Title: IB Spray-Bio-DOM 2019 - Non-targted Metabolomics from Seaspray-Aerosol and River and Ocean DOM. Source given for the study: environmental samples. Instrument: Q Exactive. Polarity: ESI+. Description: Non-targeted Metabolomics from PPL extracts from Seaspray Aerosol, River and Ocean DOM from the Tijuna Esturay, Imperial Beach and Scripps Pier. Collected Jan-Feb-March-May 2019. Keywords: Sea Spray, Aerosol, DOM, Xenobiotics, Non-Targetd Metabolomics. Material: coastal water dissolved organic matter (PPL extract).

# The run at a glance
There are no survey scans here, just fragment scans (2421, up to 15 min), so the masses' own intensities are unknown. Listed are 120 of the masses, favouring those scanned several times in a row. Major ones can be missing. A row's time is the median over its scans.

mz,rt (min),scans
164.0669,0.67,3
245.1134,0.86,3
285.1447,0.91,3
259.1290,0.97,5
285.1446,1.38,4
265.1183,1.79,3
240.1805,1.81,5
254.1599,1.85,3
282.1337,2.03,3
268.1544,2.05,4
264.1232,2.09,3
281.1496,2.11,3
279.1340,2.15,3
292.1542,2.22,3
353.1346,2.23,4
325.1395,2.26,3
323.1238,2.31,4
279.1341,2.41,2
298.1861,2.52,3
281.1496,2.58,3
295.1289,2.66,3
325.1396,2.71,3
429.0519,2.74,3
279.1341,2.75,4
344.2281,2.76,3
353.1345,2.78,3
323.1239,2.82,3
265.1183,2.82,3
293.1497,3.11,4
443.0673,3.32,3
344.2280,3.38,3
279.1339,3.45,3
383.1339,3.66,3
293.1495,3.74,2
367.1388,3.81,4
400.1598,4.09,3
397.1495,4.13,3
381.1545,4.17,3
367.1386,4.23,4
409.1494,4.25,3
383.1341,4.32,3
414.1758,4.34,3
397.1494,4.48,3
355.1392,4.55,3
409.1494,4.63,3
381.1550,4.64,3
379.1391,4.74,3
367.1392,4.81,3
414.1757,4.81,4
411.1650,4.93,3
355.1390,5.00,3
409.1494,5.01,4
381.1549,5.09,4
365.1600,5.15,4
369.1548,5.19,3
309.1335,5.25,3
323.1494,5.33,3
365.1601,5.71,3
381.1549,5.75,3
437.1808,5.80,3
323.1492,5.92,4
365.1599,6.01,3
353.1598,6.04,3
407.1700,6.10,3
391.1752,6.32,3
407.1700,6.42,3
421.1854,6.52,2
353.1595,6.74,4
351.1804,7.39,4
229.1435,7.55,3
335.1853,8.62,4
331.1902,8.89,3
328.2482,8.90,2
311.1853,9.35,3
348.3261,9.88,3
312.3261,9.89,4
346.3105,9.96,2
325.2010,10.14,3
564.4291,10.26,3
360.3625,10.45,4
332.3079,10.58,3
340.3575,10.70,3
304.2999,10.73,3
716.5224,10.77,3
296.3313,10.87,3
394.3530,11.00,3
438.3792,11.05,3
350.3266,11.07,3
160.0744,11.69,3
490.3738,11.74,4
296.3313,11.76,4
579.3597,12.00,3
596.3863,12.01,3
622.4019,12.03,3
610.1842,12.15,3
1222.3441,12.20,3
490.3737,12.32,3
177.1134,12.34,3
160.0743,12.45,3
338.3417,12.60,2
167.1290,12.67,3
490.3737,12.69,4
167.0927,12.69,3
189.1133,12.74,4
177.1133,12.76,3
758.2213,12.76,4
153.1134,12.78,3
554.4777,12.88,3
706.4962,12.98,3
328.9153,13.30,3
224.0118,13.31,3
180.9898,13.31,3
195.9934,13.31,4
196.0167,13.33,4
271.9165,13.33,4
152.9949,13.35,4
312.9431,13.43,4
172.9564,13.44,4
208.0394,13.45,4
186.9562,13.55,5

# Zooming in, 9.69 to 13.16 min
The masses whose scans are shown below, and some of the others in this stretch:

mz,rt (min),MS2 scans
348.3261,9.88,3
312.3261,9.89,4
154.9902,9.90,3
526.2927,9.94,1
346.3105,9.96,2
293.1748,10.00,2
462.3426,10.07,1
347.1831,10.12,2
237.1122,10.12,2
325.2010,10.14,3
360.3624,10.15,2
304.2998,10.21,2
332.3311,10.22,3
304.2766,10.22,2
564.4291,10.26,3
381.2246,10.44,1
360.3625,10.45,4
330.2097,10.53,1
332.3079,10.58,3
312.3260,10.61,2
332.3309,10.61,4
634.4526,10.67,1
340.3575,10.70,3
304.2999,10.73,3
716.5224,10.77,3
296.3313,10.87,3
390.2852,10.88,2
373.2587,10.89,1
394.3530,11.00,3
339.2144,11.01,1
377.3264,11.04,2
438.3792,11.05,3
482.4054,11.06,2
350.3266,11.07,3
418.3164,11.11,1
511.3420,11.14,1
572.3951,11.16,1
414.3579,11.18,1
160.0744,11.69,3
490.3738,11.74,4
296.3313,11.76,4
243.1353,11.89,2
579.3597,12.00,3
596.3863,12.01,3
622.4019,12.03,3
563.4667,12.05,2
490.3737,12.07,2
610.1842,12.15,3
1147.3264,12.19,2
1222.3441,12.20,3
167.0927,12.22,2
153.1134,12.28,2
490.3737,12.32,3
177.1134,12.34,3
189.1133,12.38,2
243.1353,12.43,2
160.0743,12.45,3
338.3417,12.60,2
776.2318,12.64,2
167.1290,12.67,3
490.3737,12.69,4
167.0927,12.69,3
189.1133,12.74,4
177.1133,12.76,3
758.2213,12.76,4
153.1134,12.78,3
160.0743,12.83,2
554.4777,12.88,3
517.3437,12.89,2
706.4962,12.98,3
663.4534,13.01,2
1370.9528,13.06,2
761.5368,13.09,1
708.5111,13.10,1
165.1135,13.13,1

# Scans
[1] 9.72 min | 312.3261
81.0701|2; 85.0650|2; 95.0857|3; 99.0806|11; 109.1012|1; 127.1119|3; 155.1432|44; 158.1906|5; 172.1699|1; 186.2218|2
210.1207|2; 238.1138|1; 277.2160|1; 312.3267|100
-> The ion is C20H42NO+. Possibly formed in the source. Estimated probability 0.99.
Peaks:
312.3267 C20H42NO+ precursor
186.2218 C12H28N+
158.1906 C10H24N+
155.1432 C10H19O+
127.1119 C8H15O+
99.0806 C6H11O+
95.0857 C7H11+
85.0650 C5H9O+
81.0701 C6H9+

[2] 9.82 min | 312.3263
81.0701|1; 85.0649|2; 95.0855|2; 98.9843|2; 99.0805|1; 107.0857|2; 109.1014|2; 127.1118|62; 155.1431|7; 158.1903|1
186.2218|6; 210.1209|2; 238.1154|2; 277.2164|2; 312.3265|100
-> The ion is C20H42NO+. Possibly formed in the source. Estimated probability 0.99.
Peaks:
312.3265 C20H42NO+ precursor
186.2218 C12H28N+
155.1431 C10H19O+
127.1118 C8H15O+

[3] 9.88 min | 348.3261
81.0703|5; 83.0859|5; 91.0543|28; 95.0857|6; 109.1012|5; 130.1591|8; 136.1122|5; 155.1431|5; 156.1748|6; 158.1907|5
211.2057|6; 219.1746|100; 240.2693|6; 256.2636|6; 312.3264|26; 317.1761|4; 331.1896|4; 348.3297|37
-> The ion is C23H42NO+. Estimated probability 0.99.
Peaks:
348.3297 C23H42NO+ precursor
256.2636 C16H34NO+ loss of C7H8
240.2693 C16H34N+
219.1746 C15H23O+
211.2057 C14H27O+
158.1907 C10H24N+
156.1748 C10H22N+
155.1431 C10H19O+
136.1122 C9H14N+
130.1591 C8H20N+
109.1012 C8H13+
95.0857 C7H11+
91.0543 C7H7+
83.0859 C6H11+
81.0703 C6H9+

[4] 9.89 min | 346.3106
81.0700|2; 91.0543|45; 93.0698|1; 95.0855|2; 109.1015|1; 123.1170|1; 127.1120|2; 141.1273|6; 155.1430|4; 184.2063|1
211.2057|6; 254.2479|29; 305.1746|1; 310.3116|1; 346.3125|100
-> Ion C23H40NO+, likely [M]+ of C23H40NO; structure open. Estimated probability 0.87. Class: Benzene and substituted derivatives.
Peaks:
346.3125 C23H40NO+ precursor
254.2479 C16H32NO+ loss of C7H8
211.2057 C14H27O+
155.1430 C10H19O+
141.1273 C9H17O+
127.1120 C8H15O+
91.0543 C7H7+
81.0700 C6H9+
Candidates for C23H40NO [M]+, with the chance of each:
CC(=O)CCCCCCCCCCCC[N+](C)(C)Cc1ccccc1: 0.06
CCCCCCCCCCCC(=O)CC[N+](C)(C)Cc1ccccc1 (in silico): 0.04
CCCCCCCCC(=O)CCCCC[N+](C)(C)Cc1ccccc1 (in silico): 0.03
not listed: 0.87

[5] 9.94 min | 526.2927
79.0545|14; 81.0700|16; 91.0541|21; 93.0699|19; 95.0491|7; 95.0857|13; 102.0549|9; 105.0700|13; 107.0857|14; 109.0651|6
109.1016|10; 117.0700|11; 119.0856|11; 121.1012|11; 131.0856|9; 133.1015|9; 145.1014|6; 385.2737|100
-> Fragments are those of a lysophosphatidylethanolamine. Mass fits LPE 22:6, C27H44NO7P, as [M+H]+.
Peaks:
385.2737 C25H37O3+
145.1014 C11H13+
133.1015 C10H13+
131.0856 C10H11+
121.1012 C9H13+
119.0856 C9H11+
117.0700 C9H9+
109.1016 C8H13+
109.0651 C7H9O+
107.0857 C8H11+
105.0700 C8H9+
102.0549 C4H8NO2+
95.0857 C7H11+
95.0491 C6H7O+
93.0699 C7H9+
91.0541 C7H7+
81.0700 C6H9+
79.0545 C6H7+

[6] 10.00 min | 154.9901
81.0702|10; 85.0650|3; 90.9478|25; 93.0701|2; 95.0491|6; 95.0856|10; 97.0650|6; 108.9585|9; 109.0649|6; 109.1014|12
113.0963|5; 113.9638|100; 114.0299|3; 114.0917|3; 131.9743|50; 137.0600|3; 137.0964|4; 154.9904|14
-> Probably not a sample metabolite as such: iron adduct ion, FeC4H7N2O+. Estimated probability 0.92.

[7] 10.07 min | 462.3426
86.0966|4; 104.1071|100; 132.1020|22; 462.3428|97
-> The ion is C24H48NO7+. Estimated probability 0.90.
Peaks:
462.3428 C24H48NO7+ precursor
132.1020 C6H14NO2+
104.1071 C5H14NO+
86.0966 C5H12N+

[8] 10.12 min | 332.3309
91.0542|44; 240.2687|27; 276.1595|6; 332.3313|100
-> Tentatively Benzyl-dimethyl-tetradecylammonium, CCCCCCCCCCCCCC[N+](C)(C)Cc1ccccc1 or a related isomer (C23H42N, [M]+). Estimated probability 0.63.
Peaks:
332.3313 C23H42N+ precursor
240.2687 C16H34N+ loss of C7H8
91.0542 C7H7+

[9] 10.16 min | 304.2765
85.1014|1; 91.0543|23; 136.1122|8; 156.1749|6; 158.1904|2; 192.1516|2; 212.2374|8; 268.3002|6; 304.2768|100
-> Ion formula probably C18H39ClN+.

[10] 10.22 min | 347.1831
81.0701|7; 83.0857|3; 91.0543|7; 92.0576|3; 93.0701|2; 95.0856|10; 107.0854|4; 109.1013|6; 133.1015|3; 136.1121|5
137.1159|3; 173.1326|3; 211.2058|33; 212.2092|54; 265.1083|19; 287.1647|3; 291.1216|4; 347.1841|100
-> Ion formula probably C18H28NaO5+. A better scan would help confirm this.

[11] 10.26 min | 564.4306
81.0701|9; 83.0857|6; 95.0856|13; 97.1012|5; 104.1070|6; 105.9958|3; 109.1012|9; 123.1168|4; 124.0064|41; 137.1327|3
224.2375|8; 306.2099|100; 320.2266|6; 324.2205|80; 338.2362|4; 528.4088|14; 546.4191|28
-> Ion C30H62NO6S+, likely [M+H]+ of C30H61NO6S; structure open. Estimated probability 0.99.
Peaks:
546.4191 C30H60NO5S+ loss of H2O
528.4088 C30H58NO4S+ loss of 2 H2O
324.2205 C15H34NO4S+
320.2266 C16H34NO3S+
306.2099 C15H32NO3S+
224.2375 C15H30N+
124.0064 C2H6NO3S+
123.1168 C9H15+
109.1012 C8H13+
104.1070 C5H14NO+
97.1012 C7H13+
95.0856 C7H11+
83.0857 C6H11+
81.0701 C6H9+
Candidates for C30H61NO6S [M+H]+, with the chance of each:
CCCCCCCCCCCCCC(O)C(=O)NC(CS(=O)(=O)O)C(O)CCCCCCCCCCCC: 0.13
not listed: 0.87

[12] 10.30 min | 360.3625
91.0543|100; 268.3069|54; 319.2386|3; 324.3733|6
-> [M]+ of C25H46N: Cetalkonium, CCCCCCCCCCCCCCCC[N+](C)(C)Cc1ccccc1, or an isomer much like it. A better scan would help confirm this. Estimated probability 0.90.
Peaks:
91.0543 C7H7+

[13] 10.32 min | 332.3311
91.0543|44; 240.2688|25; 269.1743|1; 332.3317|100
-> Tentatively Benzyl-dimethyl-tetradecylammonium, CCCCCCCCCCCCCC[N+](C)(C)Cc1ccccc1 or a related isomer (C23H42N, [M]+). Estimated probability 0.65.
Peaks:
332.3317 C23H42N+ precursor
240.2688 C16H34N+ loss of C7H8
91.0543 C7H7+

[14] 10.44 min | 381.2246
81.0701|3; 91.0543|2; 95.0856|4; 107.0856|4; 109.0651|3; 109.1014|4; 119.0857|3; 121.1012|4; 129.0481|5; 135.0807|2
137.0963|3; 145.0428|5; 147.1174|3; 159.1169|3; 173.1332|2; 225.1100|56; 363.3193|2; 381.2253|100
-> Ion C19H34NaO6+, likely [M+Na]+ of C19H34O6; structure open. Estimated probability 0.91. Class: Fatty Acyls. This ion alone may not settle the call.
Peaks:
381.2253 C19H34NaO6+ precursor
225.1100 C10H18NaO4+
173.1332 C13H17+
159.1169 C12H15+
147.1174 C11H15+
137.0963 C9H13O+
135.0807 C9H11O+
121.1012 C9H13+
119.0857 C9H11+
109.1014 C8H13+
109.0651 C7H9O+
107.0856 C8H11+
95.0856 C7H11+
91.0543 C7H7+
81.0701 C6H9+

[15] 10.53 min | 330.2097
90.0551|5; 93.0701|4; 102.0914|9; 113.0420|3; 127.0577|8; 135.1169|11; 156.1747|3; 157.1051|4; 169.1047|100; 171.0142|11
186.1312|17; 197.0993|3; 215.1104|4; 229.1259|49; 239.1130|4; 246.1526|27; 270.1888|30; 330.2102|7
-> Ion C17H32NO3S+, likely [M+H]+ of C17H31NO3S; structure open. Estimated probability 0.91.
Peaks:
330.2102 C17H32NO3S+ precursor
270.1888 C15H28NOS+ loss of C2H4O2
246.1526 C12H24NO2S+ loss of C5H8O
229.1259 C12H21O2S+
215.1104 C11H19O2S+
186.1312 C10H20NS+
169.1047 C10H17S+
135.1169 C10H15+
127.0577 C7H11S+
102.0914 C5H12NO+
90.0551 C3H8NO2+

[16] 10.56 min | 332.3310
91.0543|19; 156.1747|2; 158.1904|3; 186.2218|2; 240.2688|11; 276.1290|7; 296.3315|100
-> The ion is C23H42N+.

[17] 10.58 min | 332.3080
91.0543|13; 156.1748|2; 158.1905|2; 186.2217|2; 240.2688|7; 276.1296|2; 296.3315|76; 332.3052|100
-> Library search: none. Ranked ion formulas (unconfirmed): C20H43ClN+ 0.10. Precursor loses HCl to 296.3315. Fragments with one fitting formula: 91.0543 C7H7+. Possible markers: 91.0543 (benzyl or tropylium).

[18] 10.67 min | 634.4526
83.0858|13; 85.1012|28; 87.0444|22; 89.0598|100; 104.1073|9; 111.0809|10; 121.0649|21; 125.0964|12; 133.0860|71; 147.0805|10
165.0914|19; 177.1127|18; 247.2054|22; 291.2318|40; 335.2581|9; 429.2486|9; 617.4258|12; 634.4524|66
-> The ion is C33H64NO10+. Estimated probability 1.00.
Peaks:
634.4524 C33H64NO10+ precursor
617.4258 C33H61O10+ loss of NH3
335.2581 C21H35O3+
291.2318 C19H31O2+
247.2054 C17H27O+
177.1127 C8H17O4+
165.0914 C10H13O2+
147.0805 C10H11O+
133.0860 C6H13O3+
125.0964 C8H13O+
121.0649 C8H9O+
111.0809 C7H11O+
89.0598 C4H9O2+
87.0444 C4H7O2+
85.1012 C6H13+
83.0858 C6H11+

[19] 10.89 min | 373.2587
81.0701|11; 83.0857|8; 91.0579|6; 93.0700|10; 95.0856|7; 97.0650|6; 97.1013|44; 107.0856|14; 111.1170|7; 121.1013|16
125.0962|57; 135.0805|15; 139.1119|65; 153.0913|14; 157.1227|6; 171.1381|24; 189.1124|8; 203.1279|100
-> Ion C20H37O6+, likely [M+H]+ of C20H36O6; structure open. Estimated probability 1.00. Class: Fatty Acyls.
Peaks:
203.1279 C10H19O4+
189.1124 C9H17O4+
171.1381 C10H19O2+
157.1227 C9H17O2+
153.0913 C9H13O2+
139.1119 C9H15O+
135.0805 C9H11O+
125.0962 C8H13O+
121.1013 C9H13+
111.1170 C8H15+
107.0856 C8H11+
97.1013 C7H13+
97.0650 C6H9O+
95.0856 C7H11+
93.0700 C7H9+
83.0857 C6H11+
81.0701 C6H9+

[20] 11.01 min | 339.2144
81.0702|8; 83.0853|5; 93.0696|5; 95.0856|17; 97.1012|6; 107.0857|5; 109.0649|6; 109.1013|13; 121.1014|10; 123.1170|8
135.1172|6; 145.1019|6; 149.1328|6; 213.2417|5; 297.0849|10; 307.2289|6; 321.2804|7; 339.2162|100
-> Ion C17H32NaO5+, likely [M+Na]+ of C17H32O5; structure open. This ion alone may not settle the call. Estimated probability 0.84.
Peaks:
339.2162 C17H32NaO5+ precursor
149.1328 C11H17+
145.1019 C11H13+
135.1172 C10H15+
123.1170 C9H15+
121.1014 C9H13+
109.1013 C8H13+
109.0649 C7H9O+
107.0857 C8H11+
97.1012 C7H13+
95.0856 C7H11+
93.0696 C7H9+
83.0853 C6H11+
81.0702 C6H9+

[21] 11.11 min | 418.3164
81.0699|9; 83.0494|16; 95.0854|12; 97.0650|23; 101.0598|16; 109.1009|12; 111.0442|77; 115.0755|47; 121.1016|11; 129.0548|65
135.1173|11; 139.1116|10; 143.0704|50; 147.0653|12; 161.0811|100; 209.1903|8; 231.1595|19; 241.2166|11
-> Ion C22H44NO6+, likely [M+NH4]+ of C22H40O6; structure open. Estimated probability 0.99.
Peaks:
241.2166 C15H29O2+
231.1595 C12H23O4+
209.1903 C14H25O+
161.0811 C7H13O4+
147.0653 C6H11O4+
143.0704 C7H11O3+
139.1116 C9H15O+
135.1173 C10H15+
129.0548 C6H9O3+
121.1016 C9H13+
115.0755 C6H11O2+
111.0442 C6H7O2+
109.1009 C8H13+
101.0598 C5H9O2+
97.0650 C6H9O+
95.0854 C7H11+
83.0494 C5H7O+
81.0699 C6H9+

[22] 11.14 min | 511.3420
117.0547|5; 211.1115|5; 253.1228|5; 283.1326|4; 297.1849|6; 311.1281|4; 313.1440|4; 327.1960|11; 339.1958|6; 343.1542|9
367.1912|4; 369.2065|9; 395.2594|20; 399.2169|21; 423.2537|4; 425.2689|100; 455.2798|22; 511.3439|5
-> The ion is C32H47O5+. Estimated probability 0.96.
Peaks:
511.3439 C32H47O5+ precursor
455.2798 C28H39O5+ loss of C4H8
425.2689 C27H37O4+ loss of C5H10O
399.2169 C24H31O5+
395.2594 C26H35O3+
369.2065 C23H29O4+
367.1912 C23H27O4+
343.1542 C20H23O5+
339.1958 C22H27O3+
327.1960 C21H27O3+
313.1440 C19H21O4+
297.1849 C20H25O2+
253.1228 C17H17O2+
211.1115 C15H15O+
117.0547 C5H9O3+

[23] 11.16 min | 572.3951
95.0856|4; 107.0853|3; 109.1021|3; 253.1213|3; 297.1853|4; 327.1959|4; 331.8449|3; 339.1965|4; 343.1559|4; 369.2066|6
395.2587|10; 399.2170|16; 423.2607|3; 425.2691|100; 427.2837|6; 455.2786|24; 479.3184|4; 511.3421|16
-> Ion formula probably C34H54NO6+. Estimated probability 0.58.
Peaks:
511.3421 C32H47O5+ loss of C2H7NO
455.2786 C28H39O5+
427.2837 C27H39O4+
425.2691 C27H37O4+
399.2170 C24H31O5+
395.2587 C26H35O3+
369.2066 C23H29O4+
327.1959 C21H27O3+
297.1853 C20H25O2+

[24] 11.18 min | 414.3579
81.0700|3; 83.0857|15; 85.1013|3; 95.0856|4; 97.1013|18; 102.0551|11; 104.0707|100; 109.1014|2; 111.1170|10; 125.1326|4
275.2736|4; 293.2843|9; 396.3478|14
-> The ion is C24H48NO4+. Estimated probability 1.00.
Peaks:
396.3478 C24H46NO3+ loss of H2O
293.2843 C20H37O+
125.1326 C9H17+
111.1170 C8H15+
104.0707 C4H10NO2+
102.0551 C4H8NO2+
97.1013 C7H13+
83.0857 C6H11+

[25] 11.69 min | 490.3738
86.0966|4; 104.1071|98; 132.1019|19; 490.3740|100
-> The ion is C26H52NO7+. Estimated probability 0.99.
Peaks:
490.3740 C26H52NO7+ precursor
132.1019 C6H14NO2+
104.1071 C5H14NO+

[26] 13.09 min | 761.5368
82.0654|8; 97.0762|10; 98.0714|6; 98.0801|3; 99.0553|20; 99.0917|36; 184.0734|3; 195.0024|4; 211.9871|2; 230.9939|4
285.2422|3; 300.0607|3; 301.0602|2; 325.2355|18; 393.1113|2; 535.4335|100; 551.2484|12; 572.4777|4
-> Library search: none. Formula: undetermined. Fragments with one fitting formula: 99.0917 C5H11N2+, 99.0553 C4H7N2O+, 98.0714 C4H8N3+, 97.0762 C5H9N2+, 82.0654 C5H8N+.

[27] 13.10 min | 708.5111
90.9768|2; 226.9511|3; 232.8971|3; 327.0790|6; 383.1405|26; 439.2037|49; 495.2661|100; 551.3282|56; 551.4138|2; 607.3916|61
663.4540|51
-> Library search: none. Ranked ion formulas (unconfirmed): C44H71NO4P+ 0.19. Precursor loses C2H7N to 663.4540.

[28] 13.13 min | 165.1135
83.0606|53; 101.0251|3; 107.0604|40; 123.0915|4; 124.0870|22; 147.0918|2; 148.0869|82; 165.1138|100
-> The ion is C8H13N4+. Estimated probability 1.00.
Peaks:
165.1138 C8H13N4+ precursor
148.0869 C8H10N3+ loss of NH3
124.0870 C6H10N3+ loss of C2H3N
123.0915 C7H11N2+ loss of CH2N2
107.0604 C6H7N2+ loss of C2H6N2
83.0606 C4H7N2+ loss of C4H6N2

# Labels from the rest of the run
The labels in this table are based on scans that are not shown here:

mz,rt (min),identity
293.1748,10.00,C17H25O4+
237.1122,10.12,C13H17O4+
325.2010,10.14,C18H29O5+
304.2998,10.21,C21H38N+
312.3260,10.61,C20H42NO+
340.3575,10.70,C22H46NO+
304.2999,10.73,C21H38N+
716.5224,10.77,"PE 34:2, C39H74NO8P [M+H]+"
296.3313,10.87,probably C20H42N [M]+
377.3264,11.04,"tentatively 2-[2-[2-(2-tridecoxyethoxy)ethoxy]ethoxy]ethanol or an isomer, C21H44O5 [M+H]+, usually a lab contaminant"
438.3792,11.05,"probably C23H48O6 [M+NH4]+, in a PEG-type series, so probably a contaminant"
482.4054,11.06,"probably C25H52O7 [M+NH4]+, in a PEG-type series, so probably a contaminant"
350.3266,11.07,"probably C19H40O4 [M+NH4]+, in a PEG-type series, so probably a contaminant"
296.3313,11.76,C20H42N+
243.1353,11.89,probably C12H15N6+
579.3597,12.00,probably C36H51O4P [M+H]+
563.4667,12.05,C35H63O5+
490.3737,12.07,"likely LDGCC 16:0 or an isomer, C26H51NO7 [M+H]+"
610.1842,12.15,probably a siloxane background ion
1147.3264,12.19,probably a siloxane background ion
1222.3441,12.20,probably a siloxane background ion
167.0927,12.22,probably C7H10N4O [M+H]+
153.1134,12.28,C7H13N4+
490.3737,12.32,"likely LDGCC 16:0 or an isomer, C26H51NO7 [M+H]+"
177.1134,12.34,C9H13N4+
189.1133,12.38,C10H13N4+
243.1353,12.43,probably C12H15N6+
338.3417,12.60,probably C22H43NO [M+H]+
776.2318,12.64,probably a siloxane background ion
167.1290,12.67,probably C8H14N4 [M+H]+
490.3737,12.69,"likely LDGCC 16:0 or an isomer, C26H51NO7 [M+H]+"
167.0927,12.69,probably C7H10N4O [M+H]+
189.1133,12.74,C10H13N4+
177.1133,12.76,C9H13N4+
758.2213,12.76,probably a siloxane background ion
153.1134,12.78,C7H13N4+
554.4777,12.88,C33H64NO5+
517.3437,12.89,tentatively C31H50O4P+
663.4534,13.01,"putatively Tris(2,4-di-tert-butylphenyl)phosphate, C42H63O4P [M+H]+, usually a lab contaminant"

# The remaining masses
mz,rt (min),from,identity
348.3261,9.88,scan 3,C23H42NO+
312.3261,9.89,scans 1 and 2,C20H42NO+
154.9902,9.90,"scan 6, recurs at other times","probably an iron adduct ion (perhaps background, or a peak's tail)"
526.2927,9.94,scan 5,"LPE 22:6, C27H44NO7P [M+H]+"
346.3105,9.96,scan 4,probably C23H40NO [M]+
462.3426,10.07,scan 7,C24H48NO7+
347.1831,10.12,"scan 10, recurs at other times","tentatively C18H28NaO5+ (perhaps background, or a peak's tail)"
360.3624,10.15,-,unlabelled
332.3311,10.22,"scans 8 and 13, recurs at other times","tentatively Benzyl-dimethyl-tetradecylammonium or an isomer, C23H42N [M]+, usually a lab contaminant (perhaps background, or a peak's tail)"
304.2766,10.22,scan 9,tentatively C18H39ClN+
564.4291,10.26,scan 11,probably C30H61NO6S [M+H]+
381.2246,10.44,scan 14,probably C19H34O6 [M+Na]+
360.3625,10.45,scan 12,"likely Cetalkonium or an isomer, C25H46N [M]+, usually a lab contaminant"
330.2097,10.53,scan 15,probably C17H31NO3S [M+H]+
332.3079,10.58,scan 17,unlabelled
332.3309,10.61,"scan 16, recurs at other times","probably C23H42N+ (perhaps background, or a peak's tail)"
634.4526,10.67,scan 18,C33H64NO10+
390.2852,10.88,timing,probably [M+NH4]+ of the molecule that gives 373.2587 (C20H36O6)
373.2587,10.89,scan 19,probably C20H36O6 [M+H]+
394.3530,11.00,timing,"probably [M+NH4]+ of the molecule that gives 377.3264 (C21H44O5), usually a lab contaminant"
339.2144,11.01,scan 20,probably C17H32O5 [M+Na]+
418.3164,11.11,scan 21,probably C22H40O6 [M+NH4]+
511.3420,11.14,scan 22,C32H47O5+
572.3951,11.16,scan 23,tentatively C34H54NO6+
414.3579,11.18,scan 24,C24H48NO4+
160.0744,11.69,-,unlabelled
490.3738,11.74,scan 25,C26H52NO7+
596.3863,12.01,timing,probably [M+NH4]+ of the molecule that gives 579.3597 (C36H51O4P)
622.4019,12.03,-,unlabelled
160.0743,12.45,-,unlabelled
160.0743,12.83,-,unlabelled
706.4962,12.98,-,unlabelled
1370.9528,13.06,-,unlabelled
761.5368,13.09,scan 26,unlabelled
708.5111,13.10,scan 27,unlabelled
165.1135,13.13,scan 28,C8H13N4+

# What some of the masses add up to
- At 10.89 min, 2 masses probably come from one molecule, C20H36O6: 373.2587 [M+H]+ and 390.2852 [M+NH4]+.
- At 11.04 min, 2 masses probably come from one molecule, tentatively 2-[2-[2-(2-tridecoxyethoxy)ethoxy]ethoxy]ethanol or an isomer (C21H44O5), usually a lab contaminant: 377.3264 [M+H]+ and 394.3530 [M+NH4]+.
- At 12.00 min, 2 masses probably come from one molecule, C36H51O4P: 579.3597 [M+H]+ and 596.3863 [M+NH4]+.